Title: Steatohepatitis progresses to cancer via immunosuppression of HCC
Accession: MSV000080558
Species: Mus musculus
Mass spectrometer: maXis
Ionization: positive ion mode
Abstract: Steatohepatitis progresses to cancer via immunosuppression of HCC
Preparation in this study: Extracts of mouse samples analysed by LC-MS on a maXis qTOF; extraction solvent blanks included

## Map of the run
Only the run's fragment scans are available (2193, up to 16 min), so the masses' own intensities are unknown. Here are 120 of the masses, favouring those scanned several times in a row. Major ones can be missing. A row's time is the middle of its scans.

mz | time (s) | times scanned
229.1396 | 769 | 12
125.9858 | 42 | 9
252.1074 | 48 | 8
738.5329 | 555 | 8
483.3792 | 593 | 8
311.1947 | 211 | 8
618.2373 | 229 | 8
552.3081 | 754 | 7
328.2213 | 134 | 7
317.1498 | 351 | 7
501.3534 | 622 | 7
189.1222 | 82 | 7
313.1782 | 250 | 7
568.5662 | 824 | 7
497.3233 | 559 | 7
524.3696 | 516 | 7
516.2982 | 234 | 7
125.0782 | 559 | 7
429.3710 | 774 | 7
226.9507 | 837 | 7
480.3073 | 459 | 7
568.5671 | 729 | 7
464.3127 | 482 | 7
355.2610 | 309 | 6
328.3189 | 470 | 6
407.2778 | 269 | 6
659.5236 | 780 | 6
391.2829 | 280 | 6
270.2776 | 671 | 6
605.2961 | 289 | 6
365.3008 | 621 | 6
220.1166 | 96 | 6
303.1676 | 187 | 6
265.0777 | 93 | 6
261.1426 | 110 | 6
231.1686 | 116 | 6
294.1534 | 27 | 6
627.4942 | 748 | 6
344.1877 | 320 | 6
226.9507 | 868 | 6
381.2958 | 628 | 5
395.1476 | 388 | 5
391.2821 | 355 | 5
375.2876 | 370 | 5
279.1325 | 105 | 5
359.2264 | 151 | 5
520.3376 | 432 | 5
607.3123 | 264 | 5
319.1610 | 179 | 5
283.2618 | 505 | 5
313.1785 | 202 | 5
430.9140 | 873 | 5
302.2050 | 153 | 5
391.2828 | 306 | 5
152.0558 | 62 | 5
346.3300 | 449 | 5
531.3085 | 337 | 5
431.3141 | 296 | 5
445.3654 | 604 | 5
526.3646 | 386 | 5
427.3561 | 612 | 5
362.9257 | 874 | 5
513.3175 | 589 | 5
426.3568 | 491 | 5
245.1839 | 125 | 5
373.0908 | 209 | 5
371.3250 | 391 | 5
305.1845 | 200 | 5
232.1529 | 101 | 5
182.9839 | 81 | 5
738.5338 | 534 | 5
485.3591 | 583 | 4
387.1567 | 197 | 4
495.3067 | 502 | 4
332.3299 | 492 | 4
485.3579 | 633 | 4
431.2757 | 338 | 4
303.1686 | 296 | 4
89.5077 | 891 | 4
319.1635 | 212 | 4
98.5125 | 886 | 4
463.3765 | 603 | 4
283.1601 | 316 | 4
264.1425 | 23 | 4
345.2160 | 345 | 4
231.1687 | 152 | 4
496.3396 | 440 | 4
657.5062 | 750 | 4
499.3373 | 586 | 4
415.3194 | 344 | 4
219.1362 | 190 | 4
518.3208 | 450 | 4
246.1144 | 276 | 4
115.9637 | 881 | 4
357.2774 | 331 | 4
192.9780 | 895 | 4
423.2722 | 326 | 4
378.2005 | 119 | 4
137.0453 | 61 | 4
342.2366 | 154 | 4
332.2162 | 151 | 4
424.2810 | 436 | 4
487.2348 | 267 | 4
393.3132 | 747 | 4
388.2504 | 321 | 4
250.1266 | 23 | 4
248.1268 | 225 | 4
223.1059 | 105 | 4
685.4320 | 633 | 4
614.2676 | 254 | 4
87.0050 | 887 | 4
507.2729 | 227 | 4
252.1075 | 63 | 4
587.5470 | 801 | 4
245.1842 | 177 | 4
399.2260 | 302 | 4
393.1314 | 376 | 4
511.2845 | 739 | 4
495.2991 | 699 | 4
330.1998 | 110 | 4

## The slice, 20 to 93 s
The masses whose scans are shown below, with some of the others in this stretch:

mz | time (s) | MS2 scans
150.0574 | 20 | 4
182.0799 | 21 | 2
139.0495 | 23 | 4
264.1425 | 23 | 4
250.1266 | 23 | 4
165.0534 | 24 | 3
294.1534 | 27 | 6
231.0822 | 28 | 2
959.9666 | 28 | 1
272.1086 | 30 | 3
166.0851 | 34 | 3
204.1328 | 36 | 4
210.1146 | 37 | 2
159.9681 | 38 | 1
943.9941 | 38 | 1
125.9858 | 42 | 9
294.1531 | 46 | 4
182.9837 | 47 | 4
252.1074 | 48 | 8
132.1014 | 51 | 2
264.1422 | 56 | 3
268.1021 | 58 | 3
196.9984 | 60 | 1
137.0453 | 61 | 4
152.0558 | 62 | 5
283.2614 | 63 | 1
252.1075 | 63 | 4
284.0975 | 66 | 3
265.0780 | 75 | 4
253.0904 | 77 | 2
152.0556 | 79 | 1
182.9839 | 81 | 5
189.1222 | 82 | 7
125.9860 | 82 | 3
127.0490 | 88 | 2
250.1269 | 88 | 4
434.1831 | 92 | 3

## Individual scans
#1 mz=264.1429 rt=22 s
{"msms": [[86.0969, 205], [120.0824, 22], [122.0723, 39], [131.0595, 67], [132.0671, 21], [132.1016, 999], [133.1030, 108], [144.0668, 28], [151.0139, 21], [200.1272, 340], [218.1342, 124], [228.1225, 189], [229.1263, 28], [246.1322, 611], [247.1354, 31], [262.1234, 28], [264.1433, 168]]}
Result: Ion C11H22NO6+, likely [M+H]+ of C11H21NO6; structure open. (p = 0.96).
Peak assignments: 86.0969 = C5H12N+; 132.1016 = C6H14NO2+; 200.1272 = C10H18NO3+ (CH2O2 + H2O lost); 228.1225 = C11H18NO4+ (2 H2O lost); 246.1322 = C11H20NO5+ (H2O lost); 264.1433 = C11H22NO6+ precursor
Chance of each structure for C11H21NO6 [M+H]+: CC(C)CC(NCC(=O)C(O)C(O)CO)C(=O)O (8%); CC(C)CC(NC1OC(CO)C(O)C1O)C(=O)O (in silico) (3%); CC(C)CC(NC(=O)CC(O)C(O)CO)C(=O)O (in silico) (3%); other (86%)

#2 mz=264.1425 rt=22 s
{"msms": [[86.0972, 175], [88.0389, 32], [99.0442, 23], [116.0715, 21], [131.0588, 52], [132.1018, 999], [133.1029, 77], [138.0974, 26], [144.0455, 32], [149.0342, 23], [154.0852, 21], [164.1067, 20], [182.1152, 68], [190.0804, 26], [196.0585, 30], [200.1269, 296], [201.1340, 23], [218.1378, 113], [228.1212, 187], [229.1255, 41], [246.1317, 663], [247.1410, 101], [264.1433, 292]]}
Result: Ion C11H22NO6+, likely [M+H]+ of C11H21NO6; structure open. (p = 0.93).
Peak assignments: 86.0972 = C5H12N+; 132.1018 = C6H14NO2+; 182.1152 = C10H16NO2+; 200.1269 = C10H18NO3+ (CH2O2 + H2O lost); 218.1378 = C10H20NO4+ (CH2O2 lost); 228.1212 = C11H18NO4+ (2 H2O lost); 246.1317 = C11H20NO5+ (H2O lost); 264.1433 = C11H22NO6+ precursor
Chance of each structure for C11H21NO6 [M+H]+: CC(C)CC(NCC(=O)C(O)C(O)CO)C(=O)O (19%); CC(C)CC(NCC1(O)OCC(O)C1O)C(=O)O (in silico) (11%); CCC(C)C(NCC(=O)C(O)C(O)CO)C(=O)O (4%); other (66%)

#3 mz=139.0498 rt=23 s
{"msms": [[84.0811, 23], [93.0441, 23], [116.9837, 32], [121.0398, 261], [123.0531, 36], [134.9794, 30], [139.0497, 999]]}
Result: Ion C6H7N2O2+, likely [M+H]+ of C6H6N2O2; structure open. (p = 0.99).
Peak assignments: 93.0441 = C5H5N2+ (CH2O2 lost); 121.0398 = C6H5N2O+ (H2O lost); 139.0497 = C6H7N2O2+ precursor
Chance of each structure for C6H6N2O2 [M+H]+: Urocanic acid, O=C(O)C=Cc1cnc[nH]1 (47%); 2-aminonicotinic acid, Nc1ncccc1C(=O)O (6%); other (47%)

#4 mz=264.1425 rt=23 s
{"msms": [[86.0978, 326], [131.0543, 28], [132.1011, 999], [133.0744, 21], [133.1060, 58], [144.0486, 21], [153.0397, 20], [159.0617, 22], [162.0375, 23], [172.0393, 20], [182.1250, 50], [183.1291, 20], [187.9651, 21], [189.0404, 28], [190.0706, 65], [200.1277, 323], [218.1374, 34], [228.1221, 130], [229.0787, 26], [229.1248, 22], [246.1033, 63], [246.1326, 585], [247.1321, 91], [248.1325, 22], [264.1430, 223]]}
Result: Ion C11H22NO6+, likely [M+H]+ of C11H21NO6; structure open. (p = 0.95).
Peak assignments: 132.1011 = C6H14NO2+; 190.0706 = C7H12NO5+ (C4H10O lost); 200.1277 = C10H18NO3+ (CH2O2 + H2O lost); 228.1221 = C11H18NO4+ (2 H2O lost); 246.1326 = C11H20NO5+ (H2O lost); 264.1430 = C11H22NO6+ precursor
Chance of each structure for C11H21NO6 [M+H]+: CC(C)CC(NCC(=O)C(O)C(O)CO)C(=O)O (8%); CC(C)CC(NC1OC(CO)C(O)C1O)C(=O)O (in silico) (3%); CC(C)CC(NC(=O)CC(O)C(O)CO)C(=O)O (in silico) (3%); other (86%)

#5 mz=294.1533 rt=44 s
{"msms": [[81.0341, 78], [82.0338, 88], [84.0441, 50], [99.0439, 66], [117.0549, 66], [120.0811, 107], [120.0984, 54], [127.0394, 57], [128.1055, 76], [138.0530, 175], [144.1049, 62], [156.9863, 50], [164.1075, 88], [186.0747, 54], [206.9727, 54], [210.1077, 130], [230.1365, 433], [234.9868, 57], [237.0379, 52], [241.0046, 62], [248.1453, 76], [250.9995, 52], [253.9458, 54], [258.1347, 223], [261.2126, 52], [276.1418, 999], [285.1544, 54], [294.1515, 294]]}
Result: Ion C12H24NO7+, likely [M+H]+ of C12H23NO7; structure open. (p = 0.99).
Peak assignments: 81.0341 = C5H5O+; 84.0441 = C4H6NO+; 99.0439 = C5H7O2+; 117.0549 = C5H9O3+; 120.0811 = C8H10N+; 127.0394 = C6H7O3+; 128.1055 = C7H14NO+; 138.0530 = C7H8NO2+; 164.1075 = C10H14NO+; 230.1365 = C11H20NO4+ (CH2O2 + H2O lost); 276.1418 = C12H22NO6+ (H2O lost); 294.1515 = C12H24NO7+ precursor
Chance of each structure for C12H23NO7 [M+H]+: CC(C)CC(NC(C=O)C(O)C(O)C(O)CO)C(=O)O (7%); CCC(C)C(N)C(=O)OC(C=O)C(O)C(O)C(O)CO (4%); other (89%)

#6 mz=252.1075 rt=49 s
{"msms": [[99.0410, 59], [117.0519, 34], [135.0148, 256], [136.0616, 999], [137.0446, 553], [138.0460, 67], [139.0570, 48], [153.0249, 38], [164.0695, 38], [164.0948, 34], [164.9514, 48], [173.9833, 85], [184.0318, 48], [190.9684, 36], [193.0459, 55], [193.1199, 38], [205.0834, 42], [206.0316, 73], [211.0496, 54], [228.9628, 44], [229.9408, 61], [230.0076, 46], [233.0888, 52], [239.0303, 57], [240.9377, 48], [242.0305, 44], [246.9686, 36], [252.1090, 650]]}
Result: Ion C10H14N5O3+, likely [M+H]+ of C10H13N5O3; structure open. (p = 0.94).
Peak assignments: 136.0616 = C5H6N5+; 137.0446 = C5H5N4O+; 252.1090 = C10H14N5O3+ precursor
Chance of each structure for C10H13N5O3 [M+H]+: cordycepin, Nc1ncnc2c1ncn2C1OC(CO)CC1O (10%); 5'-deoxyadenosine, CC1OC(n2cnc3c(N)ncnc32)C(O)C1O (6%); other (84%)

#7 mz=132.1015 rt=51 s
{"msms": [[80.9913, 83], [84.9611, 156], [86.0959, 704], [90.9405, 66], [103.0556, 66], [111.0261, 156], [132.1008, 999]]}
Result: Ion C6H14NO2+, likely [M+H]+ of C6H13NO2; structure open. (p = 0.99). Class: Carboxylic acids and derivatives.
Peak assignments: 86.0959 = C5H12N+ (CH2O2 lost); 132.1008 = C6H14NO2+ precursor
Chance of each structure for C6H13NO2 [M+H]+: Isoleucine, CCC(C)C(N)C(=O)O (18%); Leucine, CC(C)CC(N)C(=O)O (4%); other (78%)

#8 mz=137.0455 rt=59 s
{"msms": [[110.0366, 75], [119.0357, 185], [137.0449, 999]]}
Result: Ion C5H5N4O+, likely [M+H]+ of C5H4N4O; structure open. (p = 1.00).
Peak assignments: 119.0357 = C5H3N4+ (H2O lost); 137.0449 = C5H5N4O+ precursor
Chance of each structure for C5H4N4O [M+H]+: Allopurinol, Oc1ncnc2n[nH]cc12 (32%); Hypoxanthine, Oc1ncnc2nc[nH]c12 (10%); 2-Hydroxypurine, O=c1ncc2[nH]cnc2[nH]1 (4%); 3,4-dihydroimidazo[4,5-b]pyrazin-5-one, O=c1cnc2nc[nH]c2[nH]1 (4%); other (50%)

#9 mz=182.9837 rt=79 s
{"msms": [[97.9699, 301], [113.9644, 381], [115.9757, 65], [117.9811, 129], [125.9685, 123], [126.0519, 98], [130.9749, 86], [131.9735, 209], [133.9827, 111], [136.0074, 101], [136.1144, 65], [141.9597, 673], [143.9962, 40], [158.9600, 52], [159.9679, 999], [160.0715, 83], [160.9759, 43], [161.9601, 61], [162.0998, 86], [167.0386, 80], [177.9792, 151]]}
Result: Likely inorganic or metal-containing ion. (p = 0.80)

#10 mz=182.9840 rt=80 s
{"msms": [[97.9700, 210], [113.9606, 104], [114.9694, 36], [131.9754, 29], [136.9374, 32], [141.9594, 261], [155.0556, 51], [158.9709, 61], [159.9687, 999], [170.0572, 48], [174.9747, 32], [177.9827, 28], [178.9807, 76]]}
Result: Likely inorganic or metal-containing ion. (p = 0.80)

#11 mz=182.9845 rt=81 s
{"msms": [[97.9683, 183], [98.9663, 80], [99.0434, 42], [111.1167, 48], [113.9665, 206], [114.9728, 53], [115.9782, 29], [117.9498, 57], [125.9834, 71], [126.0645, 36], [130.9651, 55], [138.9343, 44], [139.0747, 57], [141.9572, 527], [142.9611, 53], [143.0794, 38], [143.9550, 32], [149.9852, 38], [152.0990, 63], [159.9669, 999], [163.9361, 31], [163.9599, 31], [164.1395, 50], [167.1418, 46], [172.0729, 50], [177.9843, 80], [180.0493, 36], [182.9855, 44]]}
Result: Likely inorganic or metal-containing ion. (p = 0.80)

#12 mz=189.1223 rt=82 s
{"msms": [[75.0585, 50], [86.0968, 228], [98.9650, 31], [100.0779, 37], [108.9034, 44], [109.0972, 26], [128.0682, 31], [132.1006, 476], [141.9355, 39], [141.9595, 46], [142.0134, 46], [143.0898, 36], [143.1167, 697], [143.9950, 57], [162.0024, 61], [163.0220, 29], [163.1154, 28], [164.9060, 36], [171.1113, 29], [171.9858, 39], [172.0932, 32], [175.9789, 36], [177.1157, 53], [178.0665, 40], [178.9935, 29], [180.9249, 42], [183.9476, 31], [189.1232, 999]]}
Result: Ion C8H17N2O3+, likely [M+H]+ of C8H16N2O3; structure open. This scan alone may not settle the call. (p = 0.93).
Peak assignments: 86.0968 = C5H12N+; 132.1006 = C6H14NO2+ (C2H3NO lost); 143.1167 = C7H15N2O+ (CH2O2 lost); 171.1113 = C8H15N2O2+ (H2O lost); 189.1232 = C8H17N2O3+ precursor
Chance of each structure for C8H16N2O3 [M+H]+: Gly-Ile, CCC(C)C(NC(=O)CN)C(=O)O (15%); other (85%)

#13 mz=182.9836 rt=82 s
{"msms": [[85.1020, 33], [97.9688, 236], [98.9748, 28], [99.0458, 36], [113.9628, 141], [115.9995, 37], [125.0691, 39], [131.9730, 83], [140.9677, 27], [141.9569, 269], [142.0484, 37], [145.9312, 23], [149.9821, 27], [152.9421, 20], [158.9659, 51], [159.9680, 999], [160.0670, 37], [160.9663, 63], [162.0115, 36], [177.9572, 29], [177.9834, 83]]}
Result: Likely inorganic or metal-containing ion. (p = 0.80)

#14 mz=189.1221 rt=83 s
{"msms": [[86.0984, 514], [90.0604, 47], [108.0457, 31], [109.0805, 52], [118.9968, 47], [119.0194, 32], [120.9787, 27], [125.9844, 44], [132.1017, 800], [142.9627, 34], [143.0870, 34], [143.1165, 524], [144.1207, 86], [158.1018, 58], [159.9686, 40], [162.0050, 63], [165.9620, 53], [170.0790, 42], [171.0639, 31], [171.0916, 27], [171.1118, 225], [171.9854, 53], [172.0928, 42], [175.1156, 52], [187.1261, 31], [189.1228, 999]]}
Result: [M+H]+ of C8H16N2O3; probably Gly-Leu, CC(C)CC(NC(=O)CN)C(=O)O or a near isomer. This scan alone may not settle the call. (p = 0.76).
Peak assignments: 132.1017 = C6H14NO2+ (C2H3NO lost); 143.1165 = C7H15N2O+ (CH2O2 lost); 171.1118 = C8H15N2O2+ (H2O lost); 189.1228 = C8H17N2O3+ precursor

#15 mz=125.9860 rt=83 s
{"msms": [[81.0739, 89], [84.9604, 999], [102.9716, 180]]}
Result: Likely calcium adduct ion: CaC3H4NO2+. (p = 0.65)

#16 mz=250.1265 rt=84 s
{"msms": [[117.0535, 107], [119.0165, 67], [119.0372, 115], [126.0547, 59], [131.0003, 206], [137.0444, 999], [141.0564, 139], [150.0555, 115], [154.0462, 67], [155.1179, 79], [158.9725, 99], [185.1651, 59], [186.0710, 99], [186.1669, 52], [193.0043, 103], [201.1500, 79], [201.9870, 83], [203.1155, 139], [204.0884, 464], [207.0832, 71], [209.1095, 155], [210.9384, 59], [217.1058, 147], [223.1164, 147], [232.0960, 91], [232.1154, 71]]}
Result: Tentatively CCOC1OC(CO)C(O)C(O)C1NC(C)=O (C10H19NO6, [M+H]+). This scan alone may not settle the call. (p = 0.61).
Peak assignments: 117.0535 = C5H9O3+; 126.0547 = C6H8NO2+; 137.0444 = C4H9O5+; 150.0555 = C8H8NO2+; 223.1164 = C9H19O6+ (HCN lost); 232.1154 = C10H18NO5+ (H2O lost)
Chance of each structure for C10H19NO6 [M+H]+: CCOC1OC(CO)C(O)C(O)C1NC(C)=O (61%); COC1OC(CO)C(O)C(OC)C1NC(C)=O (3%); other (36%)

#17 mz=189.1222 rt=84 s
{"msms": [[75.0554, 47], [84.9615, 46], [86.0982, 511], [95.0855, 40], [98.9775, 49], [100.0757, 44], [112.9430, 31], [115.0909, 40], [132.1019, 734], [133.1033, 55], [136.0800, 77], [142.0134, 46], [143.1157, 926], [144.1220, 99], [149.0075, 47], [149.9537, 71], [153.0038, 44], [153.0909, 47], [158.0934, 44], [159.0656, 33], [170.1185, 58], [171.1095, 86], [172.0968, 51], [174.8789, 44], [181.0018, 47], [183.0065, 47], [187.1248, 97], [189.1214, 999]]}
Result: The ion is C8H17N2O3+. This scan alone may not settle the call.

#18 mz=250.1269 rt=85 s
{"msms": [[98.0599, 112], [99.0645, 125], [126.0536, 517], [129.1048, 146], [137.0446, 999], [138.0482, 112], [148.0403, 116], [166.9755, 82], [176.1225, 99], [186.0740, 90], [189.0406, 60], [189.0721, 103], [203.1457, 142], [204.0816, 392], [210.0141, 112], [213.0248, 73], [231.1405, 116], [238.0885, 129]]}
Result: Tentatively CCOC1OC(CO)C(O)C(O)C1NC(C)=O (C10H19NO6, [M+H]+). (p = 0.61). Class: Organooxygen compounds. This scan alone may not settle the call.
Peak assignments: 98.0599 = C5H8NO+; 126.0536 = C6H8NO2+; 137.0446 = C4H9O5+; 186.0740 = C8H12NO4+
Chance of each structure for C10H19NO6 [M+H]+: CCOC1OC(CO)C(O)C(O)C1NC(C)=O (61%); COC1OC(CO)C(O)C(OC)C1NC(C)=O (3%); other (36%)

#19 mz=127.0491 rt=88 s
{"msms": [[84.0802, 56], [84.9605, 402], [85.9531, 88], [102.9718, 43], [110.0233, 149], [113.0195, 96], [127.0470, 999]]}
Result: Losses from the precursor: NH3 to 110.0233. Fragments with one fitting formula: 110.0233 C5H4NO2+.

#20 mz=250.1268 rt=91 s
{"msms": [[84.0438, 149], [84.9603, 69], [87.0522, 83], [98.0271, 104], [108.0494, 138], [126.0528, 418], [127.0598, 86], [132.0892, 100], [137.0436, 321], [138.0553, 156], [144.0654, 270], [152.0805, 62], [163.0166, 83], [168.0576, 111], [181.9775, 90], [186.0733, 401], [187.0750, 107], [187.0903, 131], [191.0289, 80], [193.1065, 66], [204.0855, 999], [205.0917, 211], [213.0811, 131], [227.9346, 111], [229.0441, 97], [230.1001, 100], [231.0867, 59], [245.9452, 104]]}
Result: Ion formula probably C10H20NO6+. This scan alone may not settle the call.

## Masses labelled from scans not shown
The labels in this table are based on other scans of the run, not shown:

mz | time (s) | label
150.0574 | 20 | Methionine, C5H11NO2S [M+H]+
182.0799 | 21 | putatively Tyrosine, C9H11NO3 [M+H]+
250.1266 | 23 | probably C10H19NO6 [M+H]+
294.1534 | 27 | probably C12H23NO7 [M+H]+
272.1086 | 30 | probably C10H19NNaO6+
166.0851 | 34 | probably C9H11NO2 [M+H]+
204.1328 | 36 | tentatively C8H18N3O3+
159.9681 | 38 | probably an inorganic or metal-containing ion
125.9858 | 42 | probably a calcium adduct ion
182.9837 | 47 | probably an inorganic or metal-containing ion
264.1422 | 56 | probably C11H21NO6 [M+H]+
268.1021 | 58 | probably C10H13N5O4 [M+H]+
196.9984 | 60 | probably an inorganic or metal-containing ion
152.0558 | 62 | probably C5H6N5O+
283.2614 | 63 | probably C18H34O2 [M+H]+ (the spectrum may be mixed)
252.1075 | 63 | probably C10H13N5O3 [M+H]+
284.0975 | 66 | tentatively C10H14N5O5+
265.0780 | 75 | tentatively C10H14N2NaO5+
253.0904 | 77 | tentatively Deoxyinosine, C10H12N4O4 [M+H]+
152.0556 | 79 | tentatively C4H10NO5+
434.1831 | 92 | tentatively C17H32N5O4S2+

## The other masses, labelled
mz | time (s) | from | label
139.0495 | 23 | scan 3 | probably C6H6N2O2 [M+H]+
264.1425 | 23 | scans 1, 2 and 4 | probably C11H21NO6 [M+H]+
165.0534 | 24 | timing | probably [M+H-NH3]+ of the molecule that gives 182.0799 (putatively Tyrosine)
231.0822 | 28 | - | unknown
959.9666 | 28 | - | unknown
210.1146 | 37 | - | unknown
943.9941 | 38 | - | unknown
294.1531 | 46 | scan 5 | probably C12H23NO7 [M+H]+
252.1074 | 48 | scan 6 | probably C10H13N5O3 [M+H]+
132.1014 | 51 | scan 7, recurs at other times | probably C6H13NO2 [M+H]+ (perhaps background, or a peak's tail)
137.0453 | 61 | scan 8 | probably C5H4N4O [M+H]+
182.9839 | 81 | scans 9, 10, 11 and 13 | probably an inorganic or metal-containing ion
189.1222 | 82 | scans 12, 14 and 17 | likely Gly-Leu or an isomer, C8H16N2O3 [M+H]+
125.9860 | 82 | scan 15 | probably a calcium adduct ion
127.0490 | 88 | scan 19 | unknown
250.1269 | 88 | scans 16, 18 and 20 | tentatively CCOC1OC(CO)C(O)C(O)C1NC(C)=O, C10H19NO6 [M+H]+

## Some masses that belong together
- At 21 s, 2 masses probably come from one molecule, putatively Tyrosine (C9H11NO3): 182.0799 [M+H]+ and 165.0534 [M+H-NH3]+.